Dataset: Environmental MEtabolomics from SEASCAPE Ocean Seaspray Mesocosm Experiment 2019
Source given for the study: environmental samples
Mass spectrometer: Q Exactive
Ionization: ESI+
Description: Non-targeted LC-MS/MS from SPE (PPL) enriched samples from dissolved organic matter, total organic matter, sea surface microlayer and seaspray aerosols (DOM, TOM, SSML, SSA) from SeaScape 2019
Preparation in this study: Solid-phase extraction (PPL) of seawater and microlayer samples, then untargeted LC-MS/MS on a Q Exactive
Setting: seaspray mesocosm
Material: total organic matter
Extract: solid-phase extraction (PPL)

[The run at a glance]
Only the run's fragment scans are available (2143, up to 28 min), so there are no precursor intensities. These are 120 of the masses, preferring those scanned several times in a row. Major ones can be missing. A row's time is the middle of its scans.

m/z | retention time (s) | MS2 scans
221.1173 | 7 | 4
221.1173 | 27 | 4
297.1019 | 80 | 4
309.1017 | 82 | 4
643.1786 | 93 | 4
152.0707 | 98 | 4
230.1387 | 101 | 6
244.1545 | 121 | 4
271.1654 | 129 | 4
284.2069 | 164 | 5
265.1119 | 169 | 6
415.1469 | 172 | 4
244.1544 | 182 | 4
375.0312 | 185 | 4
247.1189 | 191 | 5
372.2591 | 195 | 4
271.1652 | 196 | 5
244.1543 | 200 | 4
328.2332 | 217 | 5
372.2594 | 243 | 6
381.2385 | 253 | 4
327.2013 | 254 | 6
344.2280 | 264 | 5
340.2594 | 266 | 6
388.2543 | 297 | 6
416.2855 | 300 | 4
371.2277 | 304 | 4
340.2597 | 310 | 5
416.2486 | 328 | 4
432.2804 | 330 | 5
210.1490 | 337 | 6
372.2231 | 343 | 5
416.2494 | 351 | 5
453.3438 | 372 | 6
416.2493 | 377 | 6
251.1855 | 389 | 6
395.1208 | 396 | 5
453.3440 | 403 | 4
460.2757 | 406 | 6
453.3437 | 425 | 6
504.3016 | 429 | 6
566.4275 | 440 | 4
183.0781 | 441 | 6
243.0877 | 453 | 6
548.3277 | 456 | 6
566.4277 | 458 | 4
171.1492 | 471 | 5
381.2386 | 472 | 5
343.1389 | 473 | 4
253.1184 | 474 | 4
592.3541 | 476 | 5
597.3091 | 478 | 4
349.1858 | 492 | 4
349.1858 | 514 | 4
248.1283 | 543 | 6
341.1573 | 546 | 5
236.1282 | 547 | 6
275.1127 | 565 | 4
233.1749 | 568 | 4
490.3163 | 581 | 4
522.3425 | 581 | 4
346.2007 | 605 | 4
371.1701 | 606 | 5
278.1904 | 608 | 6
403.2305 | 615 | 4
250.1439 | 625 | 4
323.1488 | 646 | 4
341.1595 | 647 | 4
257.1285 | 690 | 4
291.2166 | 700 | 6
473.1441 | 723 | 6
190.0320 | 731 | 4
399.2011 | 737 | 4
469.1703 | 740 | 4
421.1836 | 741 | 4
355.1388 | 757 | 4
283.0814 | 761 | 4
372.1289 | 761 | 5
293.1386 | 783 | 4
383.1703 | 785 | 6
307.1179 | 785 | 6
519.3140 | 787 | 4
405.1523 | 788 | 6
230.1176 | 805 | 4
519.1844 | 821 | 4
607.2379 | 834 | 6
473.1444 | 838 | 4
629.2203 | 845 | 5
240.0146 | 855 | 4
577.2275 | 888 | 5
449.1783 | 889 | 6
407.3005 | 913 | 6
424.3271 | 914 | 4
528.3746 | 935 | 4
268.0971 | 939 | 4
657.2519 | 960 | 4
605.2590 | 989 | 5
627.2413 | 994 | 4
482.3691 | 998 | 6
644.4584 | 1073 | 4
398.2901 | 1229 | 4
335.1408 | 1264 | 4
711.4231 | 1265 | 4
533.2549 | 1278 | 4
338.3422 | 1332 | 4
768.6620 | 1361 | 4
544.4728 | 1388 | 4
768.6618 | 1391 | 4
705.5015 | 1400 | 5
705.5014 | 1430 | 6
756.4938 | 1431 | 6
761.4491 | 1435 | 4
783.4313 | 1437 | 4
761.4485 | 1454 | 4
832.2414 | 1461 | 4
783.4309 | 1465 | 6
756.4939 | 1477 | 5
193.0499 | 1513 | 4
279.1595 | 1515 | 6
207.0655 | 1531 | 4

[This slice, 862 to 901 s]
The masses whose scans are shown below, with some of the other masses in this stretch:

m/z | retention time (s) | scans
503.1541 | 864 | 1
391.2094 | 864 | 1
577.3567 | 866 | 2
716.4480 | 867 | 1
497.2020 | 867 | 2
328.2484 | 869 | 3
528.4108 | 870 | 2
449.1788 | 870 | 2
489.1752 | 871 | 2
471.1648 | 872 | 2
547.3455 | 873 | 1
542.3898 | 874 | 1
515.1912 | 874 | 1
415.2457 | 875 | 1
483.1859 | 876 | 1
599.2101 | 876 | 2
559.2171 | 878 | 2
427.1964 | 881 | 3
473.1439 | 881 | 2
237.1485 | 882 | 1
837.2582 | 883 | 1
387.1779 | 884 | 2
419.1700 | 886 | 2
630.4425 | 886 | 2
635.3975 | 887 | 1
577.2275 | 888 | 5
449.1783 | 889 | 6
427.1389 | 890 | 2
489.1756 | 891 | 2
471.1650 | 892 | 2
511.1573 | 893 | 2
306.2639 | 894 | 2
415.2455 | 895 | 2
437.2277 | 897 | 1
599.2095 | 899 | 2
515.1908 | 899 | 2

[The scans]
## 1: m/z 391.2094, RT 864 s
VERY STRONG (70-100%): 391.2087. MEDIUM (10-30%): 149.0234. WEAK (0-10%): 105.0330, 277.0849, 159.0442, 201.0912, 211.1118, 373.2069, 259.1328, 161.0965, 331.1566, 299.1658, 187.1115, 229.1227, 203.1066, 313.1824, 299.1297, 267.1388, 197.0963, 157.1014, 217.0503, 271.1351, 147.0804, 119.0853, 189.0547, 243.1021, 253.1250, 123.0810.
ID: Best ion formula, uncertain: C20H32NaO6+.
Peak assignments: 105.0330: C7H5O+ | 119.0853: C9H11+ | 123.0810: C8H11O+ | 147.0804: C10H11O+ | 149.0234: C8H5O3+ | 157.1014: C12H13+ | 159.0442: C10H7O2+ | 161.0965: C11H13O+ | 187.1115: C13H15O+ | 189.0547: C11H9O3+ | 197.0963: C14H13O+ | 201.0912: C13H13O2+ | 203.1066: C13H15O2+ | 211.1118: C15H15O+ | 267.1388: C18H19O2+ | 391.2087: C20H32NaO6+ (precursor)

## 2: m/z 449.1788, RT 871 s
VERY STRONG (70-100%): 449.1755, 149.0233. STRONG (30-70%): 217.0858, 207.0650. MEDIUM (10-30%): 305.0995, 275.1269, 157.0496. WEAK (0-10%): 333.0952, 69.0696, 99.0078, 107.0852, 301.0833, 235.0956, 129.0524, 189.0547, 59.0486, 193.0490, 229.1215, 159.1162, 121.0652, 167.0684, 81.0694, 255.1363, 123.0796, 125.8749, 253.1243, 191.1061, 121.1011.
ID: Low-mass fragments fit 157.0496 C7H9O4+, 99.0078 C4H3O3+, 69.0696 C5H9+.

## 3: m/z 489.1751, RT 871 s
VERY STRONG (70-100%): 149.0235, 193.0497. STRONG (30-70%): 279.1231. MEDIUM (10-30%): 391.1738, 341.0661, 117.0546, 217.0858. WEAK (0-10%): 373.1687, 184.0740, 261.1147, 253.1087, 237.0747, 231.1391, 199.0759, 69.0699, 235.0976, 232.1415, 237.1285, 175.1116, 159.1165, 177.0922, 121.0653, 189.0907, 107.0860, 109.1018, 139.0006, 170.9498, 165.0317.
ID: Best ion formula, uncertain: C25H29O10+.
Peak assignments: 69.0699: C5H9+ | 117.0546: C5H9O3+ | 121.0653: C8H9O+ | 149.0235: C8H5O3+ | 159.1165: C12H15+ | 175.1116: C12H15O+ | 189.0907: C12H13O2+ | 193.0497: C10H9O4+ | 199.0759: C13H11O2+ | 217.0858: C13H13O3+ | 237.1285: C17H17O+ | 279.1231: C15H19O5+ | 341.0661: C18H13O7+ | 391.1738: C21H27O7+ loss of C4H2O3

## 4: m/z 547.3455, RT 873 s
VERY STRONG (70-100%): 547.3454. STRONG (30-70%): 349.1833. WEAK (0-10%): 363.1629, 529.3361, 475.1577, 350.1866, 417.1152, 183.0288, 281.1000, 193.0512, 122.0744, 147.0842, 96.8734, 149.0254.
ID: Likely formula C26H52O10 ([M+Na]+, ion C26H52NaO10+).
Peak assignments: 349.1833: C14H30NaO8+ | 363.1629: C14H28NaO9+ | 529.3361: C26H50NaO9+ loss of H2O | 547.3454: C26H52NaO10+ (precursor)

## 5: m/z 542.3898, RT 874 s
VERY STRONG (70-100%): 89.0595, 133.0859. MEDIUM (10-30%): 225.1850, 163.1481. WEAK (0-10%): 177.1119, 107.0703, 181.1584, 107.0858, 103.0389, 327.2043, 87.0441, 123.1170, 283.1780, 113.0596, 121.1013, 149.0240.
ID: Elutes with scan 4, and the two masses fit one molecule, C26H52O10, as [M+Na]+ there and [M+NH4]+ here. The ion is then C26H56NO10+.
Peak assignments: 87.0441: C4H7O2+ | 89.0595: C4H9O2+ | 103.0389: C4H7O3+ | 107.0703: C4H11O3+ | 107.0858: C8H11+ | 133.0859: C6H13O3+ | 163.1481: C12H19+ | 177.1119: C8H17O4+ | 181.1584: C12H21O+ | 225.1850: C14H25O2+

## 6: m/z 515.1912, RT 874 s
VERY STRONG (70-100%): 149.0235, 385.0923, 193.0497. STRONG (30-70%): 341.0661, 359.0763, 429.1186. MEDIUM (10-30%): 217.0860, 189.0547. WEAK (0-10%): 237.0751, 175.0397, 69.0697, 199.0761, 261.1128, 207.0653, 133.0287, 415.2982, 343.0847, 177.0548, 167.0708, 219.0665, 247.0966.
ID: Best ion formula, uncertain: C27H31O10+.
Peak assignments: 69.0697: C5H9+ | 149.0235: C8H5O3+ | 175.0397: C10H7O3+ | 189.0547: C11H9O3+ | 193.0497: C10H9O4+ | 199.0761: C13H11O2+ | 217.0860: C13H13O3+ | 237.0751: C12H13O5+ | 261.1128: C15H17O4+ | 341.0661: C18H13O7+ | 359.0763: C18H15O8+ | 385.0923: C20H17O8+ | 429.1186: C22H21O9+ loss of C5H10O

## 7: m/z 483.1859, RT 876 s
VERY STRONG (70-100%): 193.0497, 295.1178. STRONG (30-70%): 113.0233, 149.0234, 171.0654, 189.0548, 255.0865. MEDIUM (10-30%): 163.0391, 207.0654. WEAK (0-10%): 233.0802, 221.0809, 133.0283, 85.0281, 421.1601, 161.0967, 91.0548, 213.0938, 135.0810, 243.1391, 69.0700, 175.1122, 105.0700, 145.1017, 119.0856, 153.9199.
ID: Best ion formula, uncertain: C23H31O11+.
Peak assignments: 85.0281: C4H5O2+ | 113.0233: C5H5O3+ | 133.0283: C8H5O2+ | 149.0234: C8H5O3+ | 163.0391: C9H7O3+ | 171.0654: C8H11O4+ | 189.0548: C11H9O3+ | 193.0497: C10H9O4+ | 207.0654: C11H11O4+ | 221.0809: C12H13O4+ | 233.0802: C13H13O4+ | 255.0865: C12H15O6+ | 295.1178: C15H19O6+

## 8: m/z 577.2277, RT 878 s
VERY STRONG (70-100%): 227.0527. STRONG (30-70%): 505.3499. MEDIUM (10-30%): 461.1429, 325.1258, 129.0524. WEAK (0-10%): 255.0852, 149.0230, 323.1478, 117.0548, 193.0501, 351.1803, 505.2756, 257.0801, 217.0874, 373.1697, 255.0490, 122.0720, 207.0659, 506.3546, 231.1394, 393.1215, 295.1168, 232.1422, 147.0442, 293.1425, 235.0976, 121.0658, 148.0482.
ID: Likely formula C27H38O12 ([M+Na]+, ion C27H38NaO12+). A better scan would help confirm this.
Peak assignments: 117.0548: C5H9O3+ | 129.0524: C4H10NaO3+ | 149.0230: C8H5O3+ | 193.0501: C10H9O4+ | 227.0527: C8H12NaO6+ | 257.0801: C15H13O4+ | 323.1478: C15H24NaO6+ | 325.1258: C14H22NaO7+ | 351.1803: C19H27O6+ | 373.1697: C14H29O11+ | 461.1429: C21H26NaO10+

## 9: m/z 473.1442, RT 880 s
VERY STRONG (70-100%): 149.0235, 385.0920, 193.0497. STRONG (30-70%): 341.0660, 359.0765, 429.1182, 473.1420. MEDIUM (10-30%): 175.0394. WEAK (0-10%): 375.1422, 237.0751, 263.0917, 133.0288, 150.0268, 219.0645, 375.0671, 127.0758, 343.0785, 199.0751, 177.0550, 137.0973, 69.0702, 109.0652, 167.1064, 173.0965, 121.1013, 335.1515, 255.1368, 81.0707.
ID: Composition C24H25O10+; not identified further.
Peak assignments: 133.0288: C8H5O2+ | 149.0235: C8H5O3+ | 175.0394: C10H7O3+ | 193.0497: C10H9O4+ | 237.0751: C12H13O5+ | 263.0917: C14H15O5+ | 341.0660: C18H13O7+ | 359.0765: C18H15O8+ | 385.0920: C20H17O8+ loss of C4H8O2 | 429.1182: C22H21O9+ loss of C2H4O | 473.1420: C24H25O10+ (precursor)

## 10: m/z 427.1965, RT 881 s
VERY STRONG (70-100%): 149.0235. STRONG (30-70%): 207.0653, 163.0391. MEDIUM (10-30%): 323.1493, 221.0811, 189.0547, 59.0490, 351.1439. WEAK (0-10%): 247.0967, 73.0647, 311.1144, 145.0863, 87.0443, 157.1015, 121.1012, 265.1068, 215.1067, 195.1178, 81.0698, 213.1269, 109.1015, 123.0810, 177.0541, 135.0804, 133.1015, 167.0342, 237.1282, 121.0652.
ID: Likely formula C21H30O9 ([M+H]+, ion C21H31O9+).
Peak assignments: 59.0490: C3H7O+ | 73.0647: C4H9O+ | 149.0235: C8H5O3+ | 163.0391: C9H7O3+ | 189.0547: C11H9O3+ | 207.0653: C11H11O4+ | 221.0811: C12H13O4+ | 247.0967: C14H15O4+ | 323.1493: C17H23O6+ | 351.1439: C18H23O7+ loss of C3H8O2

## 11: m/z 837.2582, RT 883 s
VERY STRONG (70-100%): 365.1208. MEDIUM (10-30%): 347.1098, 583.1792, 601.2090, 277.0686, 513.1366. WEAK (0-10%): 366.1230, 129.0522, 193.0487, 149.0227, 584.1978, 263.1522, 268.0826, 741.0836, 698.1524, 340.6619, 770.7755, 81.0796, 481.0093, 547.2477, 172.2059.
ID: Likely formula C40H46O18 ([M+Na]+, ion C40H46NaO18+).
Ranked candidates for C40H46O18 [M+Na]+: O=C(OCCOCCO)c1ccccc1C(=O)OCCOCCOC(=O)c1ccccc1C(=O)OCCOCCOC(=O)c1ccccc1C(=O)OCCOCCO (in silico) (14%) | COCC(O)COC(=O)c1ccccc1C(=O)OCCOCCOC(=O)c1ccccc1C(=O)OCCOCCOC(=O)c1ccccc1C(=O)OCC(O)COC (in silico) (4%) | none of these (82%)
Peak assignments: 129.0522: C4H10NaO3+ | 277.0686: C12H14NaO6+ | 347.1098: C16H20NaO7+ | 365.1208: C16H22NaO8+ | 513.1366: C24H26NaO11+

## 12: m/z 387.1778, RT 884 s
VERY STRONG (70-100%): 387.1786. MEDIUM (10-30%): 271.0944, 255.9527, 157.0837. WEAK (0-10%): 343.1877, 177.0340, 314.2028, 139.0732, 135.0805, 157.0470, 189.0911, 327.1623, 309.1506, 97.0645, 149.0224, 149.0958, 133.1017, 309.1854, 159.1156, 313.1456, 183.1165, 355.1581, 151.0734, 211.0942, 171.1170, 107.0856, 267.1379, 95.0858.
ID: Best ion formula, uncertain: C20H28NaO6+.
Peak assignments: 95.0858: C7H11+ | 97.0645: C6H9O+ | 107.0856: C8H11+ | 133.1017: C10H13+ | 135.0805: C9H11O+ | 139.0732: C6H12NaO2+ | 149.0958: C10H13O+ | 151.0734: C7H12NaO2+ | 157.0470: C5H10NaO4+ | 157.0837: C6H14NaO3+ | 171.1170: C13H15+ | 183.1165: C14H15+ | 189.0911: C12H13O2+ | 211.0942: C9H16NaO4+ | 267.1379: C18H19O2+ | 271.0944: C14H16NaO4+ | 343.1877: C19H28NaO4+ loss of CO2 | 387.1786: C20H28NaO6+ (precursor)

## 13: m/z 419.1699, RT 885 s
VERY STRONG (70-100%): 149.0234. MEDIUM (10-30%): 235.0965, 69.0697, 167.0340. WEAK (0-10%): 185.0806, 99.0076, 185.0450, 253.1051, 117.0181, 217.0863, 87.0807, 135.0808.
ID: Best ion formula, uncertain: C22H27O8+.
Peak assignments: 69.0697: C5H9+ | 99.0076: C4H3O3+ | 149.0234: C8H5O3+ | 167.0340: C8H7O4+ | 185.0806: C9H13O4+ | 235.0965: C13H15O4+

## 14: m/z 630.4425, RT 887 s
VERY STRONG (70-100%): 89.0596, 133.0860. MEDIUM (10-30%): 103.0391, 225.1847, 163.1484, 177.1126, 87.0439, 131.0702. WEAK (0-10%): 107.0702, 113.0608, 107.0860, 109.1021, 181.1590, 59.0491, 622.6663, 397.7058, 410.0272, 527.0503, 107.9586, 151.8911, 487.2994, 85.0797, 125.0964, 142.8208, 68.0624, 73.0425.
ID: Tentatively CCCCCCCCCC(=O)OCCOCCOCCOCCOCCOCCOCCOCCOCCOCCO or a related isomer (C30H60O12, [M+NH4]+).
Peak assignments: 87.0439: C4H7O2+ | 89.0596: C4H9O2+ | 103.0391: C4H7O3+ | 107.0702: C4H11O3+ | 107.0860: C8H11+ | 109.1021: C8H13+ | 131.0702: C6H11O3+ | 133.0860: C6H13O3+ | 163.1484: C12H19+ | 177.1126: C8H17O4+ | 181.1590: C12H21O+ | 225.1847: C14H25O2+

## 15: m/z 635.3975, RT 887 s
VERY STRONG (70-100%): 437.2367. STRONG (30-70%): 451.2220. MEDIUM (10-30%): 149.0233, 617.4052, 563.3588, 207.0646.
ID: Comes out with scan 14, and together they fit one molecule, C30H60O12, as [M+NH4]+ there and [M+Na]+ here. That would make the ion C30H60NaO12+.
Peak assignments: 149.0233: C8H5O3+ | 207.0646: C11H11O4+

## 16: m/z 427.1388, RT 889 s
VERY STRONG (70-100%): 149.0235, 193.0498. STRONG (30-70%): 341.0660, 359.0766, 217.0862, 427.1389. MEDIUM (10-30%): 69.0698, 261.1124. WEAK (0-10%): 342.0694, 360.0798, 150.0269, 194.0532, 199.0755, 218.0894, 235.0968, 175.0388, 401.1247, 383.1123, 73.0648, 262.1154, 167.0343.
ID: Likely formula C23H22O8 ([M+H]+, ion C23H23O8+).
Peak assignments: 69.0698: C5H9+ | 149.0235: C8H5O3+ | 193.0498: C10H9O4+ | 199.0755: C13H11O2+ | 217.0862: C13H13O3+ | 261.1124: C15H17O4+ | 341.0660: C18H13O7+ loss of C5H10O | 359.0766: C18H15O8+ loss of C5H8 | 427.1389: C23H23O8+ (precursor)

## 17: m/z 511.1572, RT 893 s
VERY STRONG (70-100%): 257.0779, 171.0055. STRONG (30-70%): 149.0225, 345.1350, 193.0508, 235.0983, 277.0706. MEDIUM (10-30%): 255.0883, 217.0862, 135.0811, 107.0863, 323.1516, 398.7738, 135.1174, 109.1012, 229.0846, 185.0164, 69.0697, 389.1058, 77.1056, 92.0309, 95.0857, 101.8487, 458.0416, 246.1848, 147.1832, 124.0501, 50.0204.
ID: Best ion formula, uncertain: C25H28NaO10+.
Peak assignments: 69.0697: C5H9+ | 95.0857: C7H11+ | 107.0863: C8H11+ | 109.1012: C8H13+ | 135.0811: C9H11O+ | 135.1174: C10H15+ | 149.0225: C8H5O3+ | 217.0862: C13H13O3+ | 257.0779: C13H14NaO4+ | 277.0706: C14H13O6+

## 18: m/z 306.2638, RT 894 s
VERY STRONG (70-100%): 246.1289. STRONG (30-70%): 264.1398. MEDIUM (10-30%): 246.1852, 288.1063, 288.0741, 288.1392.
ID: Best ion formula, uncertain: C16H36NO4+. A better scan would help confirm this.

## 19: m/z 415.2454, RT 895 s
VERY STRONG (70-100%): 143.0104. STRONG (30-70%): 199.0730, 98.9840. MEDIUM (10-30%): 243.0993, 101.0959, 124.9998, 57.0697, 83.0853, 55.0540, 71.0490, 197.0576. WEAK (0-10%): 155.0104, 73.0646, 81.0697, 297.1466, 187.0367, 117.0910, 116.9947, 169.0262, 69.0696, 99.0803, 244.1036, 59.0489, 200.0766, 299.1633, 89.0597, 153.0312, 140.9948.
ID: Likely formula C18H39O8P ([M+H]+, ion C18H40O8P+).
Peak assignments: 55.0540: C4H7+ | 57.0697: C4H9+ | 71.0490: C4H7O+ | 73.0646: C4H9O+ | 81.0697: C6H9+ | 83.0853: C6H11+ | 98.9840: H4O4P+ | 101.0959: C6H13O+ | 124.9998: C2H6O4P+ | 143.0104: C2H8O5P+ | 155.0104: C3H8O5P+ | 187.0367: C4H12O6P+ | 197.0576: C6H14O5P+ | 199.0730: C6H16O5P+ | 243.0993: C8H20O6P+ | 297.1466: C12H26O6P+

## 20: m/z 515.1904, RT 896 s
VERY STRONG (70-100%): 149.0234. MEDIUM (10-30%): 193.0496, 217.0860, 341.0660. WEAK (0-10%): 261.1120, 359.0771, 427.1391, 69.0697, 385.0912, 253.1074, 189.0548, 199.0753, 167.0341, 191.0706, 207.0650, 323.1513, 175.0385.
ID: Best ion formula, uncertain: C27H31O10+.
Peak assignments: 149.0234: C8H5O3+ | 193.0496: C10H9O4+ | 217.0860: C13H13O3+ | 261.1120: C15H17O4+ | 341.0660: C18H13O7+ | 359.0771: C18H15O8+ | 427.1391: C23H23O8+ loss of C4H8O2

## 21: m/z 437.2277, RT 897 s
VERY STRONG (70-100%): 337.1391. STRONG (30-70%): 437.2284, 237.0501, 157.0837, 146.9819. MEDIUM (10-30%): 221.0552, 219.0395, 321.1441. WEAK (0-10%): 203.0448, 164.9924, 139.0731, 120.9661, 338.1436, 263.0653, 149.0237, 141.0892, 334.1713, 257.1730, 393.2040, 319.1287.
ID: Comes out with scan 19, and together they fit one molecule, C18H39O8P, as [M+H]+ there and [M+Na]+ here. That would make the ion C18H39NaO8P+.
Ranked candidates for C18H39O8P [M+Na]+: bis(2-butoxyethyl) 2-(4-hydroxybutoxy)ethyl phosphate, CCCCOCCOP(=O)(OCCOCCCC)OCCOCCCCO (36%) | bis(2-butoxyethyl) 2-(3-hydroxybutoxy)ethyl phosphate, CCCCOCCOP(=O)(OCCOCCCC)OCCOCCC(C)O (25%) | bis(2-butoxyethyl) 2-(2-hydroxybutoxy)ethyl phosphate, CCCCOCCOP(=O)(OCCOCCCC)OCCOCC(O)CC (in silico) (4%) | none of these (35%)
Peak assignments: 139.0731: C6H12NaO2+ | 146.9819: C2H5NaO4P+ | 157.0837: C6H14NaO3+ | 164.9924: C2H7NaO5P+ | 203.0448: C6H13NaO4P+ | 219.0395: C6H13NaO5P+ | 221.0552: C6H15NaO5P+ | 237.0501: C6H15NaO6P+ | 321.1441: C12H27NaO6P+ | 337.1391: C12H27NaO7P+ | 437.2284: C18H39NaO8P+ (precursor)

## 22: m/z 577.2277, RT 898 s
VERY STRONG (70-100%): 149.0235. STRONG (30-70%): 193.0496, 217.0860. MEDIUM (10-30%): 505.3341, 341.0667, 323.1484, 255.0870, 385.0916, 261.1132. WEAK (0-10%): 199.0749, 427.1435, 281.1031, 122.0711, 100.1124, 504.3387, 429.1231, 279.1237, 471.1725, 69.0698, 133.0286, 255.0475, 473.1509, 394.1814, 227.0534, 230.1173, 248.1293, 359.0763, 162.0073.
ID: Likely formula C29H36O12 ([M+H]+, ion C29H37O12+).
Peak assignments: 69.0698: C5H9+ | 133.0286: C8H5O2+ | 149.0235: C8H5O3+ | 193.0496: C10H9O4+ | 199.0749: C13H11O2+ | 217.0860: C13H13O3+ | 255.0870: C12H15O6+ | 261.1132: C15H17O4+ | 279.1237: C15H19O5+ | 281.1031: C14H17O6+ | 323.1484: C17H23O6+ | 341.0667: C18H13O7+ | 385.0916: C20H17O8+

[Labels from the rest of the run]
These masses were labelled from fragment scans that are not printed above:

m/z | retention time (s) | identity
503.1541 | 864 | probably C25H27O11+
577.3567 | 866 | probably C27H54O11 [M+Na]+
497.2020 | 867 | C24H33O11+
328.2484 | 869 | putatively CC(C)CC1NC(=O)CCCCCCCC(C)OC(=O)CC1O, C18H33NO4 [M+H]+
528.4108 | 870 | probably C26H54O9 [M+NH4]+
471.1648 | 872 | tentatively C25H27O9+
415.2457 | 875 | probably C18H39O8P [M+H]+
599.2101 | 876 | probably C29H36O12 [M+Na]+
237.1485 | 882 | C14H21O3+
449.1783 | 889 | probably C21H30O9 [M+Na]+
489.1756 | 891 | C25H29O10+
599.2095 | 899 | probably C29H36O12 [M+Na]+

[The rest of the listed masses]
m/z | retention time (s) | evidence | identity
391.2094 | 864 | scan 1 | tentatively C20H32NaO6+
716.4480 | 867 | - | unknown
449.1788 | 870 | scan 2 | unknown
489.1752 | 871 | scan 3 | tentatively C25H29O10+
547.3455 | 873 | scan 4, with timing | probably [M+Na]+ of the molecule that gives 542.3898 (C26H52O10)
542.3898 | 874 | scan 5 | probably C26H52O10 [M+NH4]+
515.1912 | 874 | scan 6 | tentatively C27H31O10+
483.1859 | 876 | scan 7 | tentatively C23H31O11+
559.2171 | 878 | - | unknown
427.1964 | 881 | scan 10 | probably C21H30O9 [M+H]+
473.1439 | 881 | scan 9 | C24H25O10+
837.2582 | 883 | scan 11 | probably C40H46O18 [M+Na]+
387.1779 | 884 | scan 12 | tentatively C20H28NaO6+
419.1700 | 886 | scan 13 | tentatively C22H27O8+
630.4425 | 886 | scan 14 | tentatively CCCCCCCCCC(=O)OCCOCCOCCOCCOCCOCCOCCOCCOCCOCCO or an isomer, C30H60O12 [M+NH4]+, usually a lab contaminant
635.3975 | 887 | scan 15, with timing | probably [M+Na]+ of the molecule that gives 630.4425 (C30H60O12), usually a lab contaminant
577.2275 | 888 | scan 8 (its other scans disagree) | probably C27H38O12 [M+Na]+
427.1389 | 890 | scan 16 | probably C23H22O8 [M+H]+
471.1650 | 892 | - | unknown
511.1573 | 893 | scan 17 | tentatively C25H28NaO10+
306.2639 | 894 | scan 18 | tentatively C16H36NO4+
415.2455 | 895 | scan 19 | probably C18H39O8P [M+H]+
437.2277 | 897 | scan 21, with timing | probably [M+Na]+ of the molecule that gives 415.2455 (C18H39O8P)
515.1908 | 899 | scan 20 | tentatively C27H31O10+

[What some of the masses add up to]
- At 874 s, 2 masses probably come from one molecule, C26H52O10: 542.3898 [M+NH4]+ and 547.3455 [M+Na]+.
- At 886 s, 2 masses probably come from one molecule, tentatively CCCCCCCCCC(=O)OCCOCCOCCOCCOCCOCCOCCOCCOCCOCCO or an isomer (C30H60O12), usually a lab contaminant: 630.4425 [M+NH4]+ and 635.3975 [M+Na]+.
- At 895 s, 2 masses probably come from one molecule, C18H39O8P: 415.2455 [M+H]+ and 437.2277 [M+Na]+.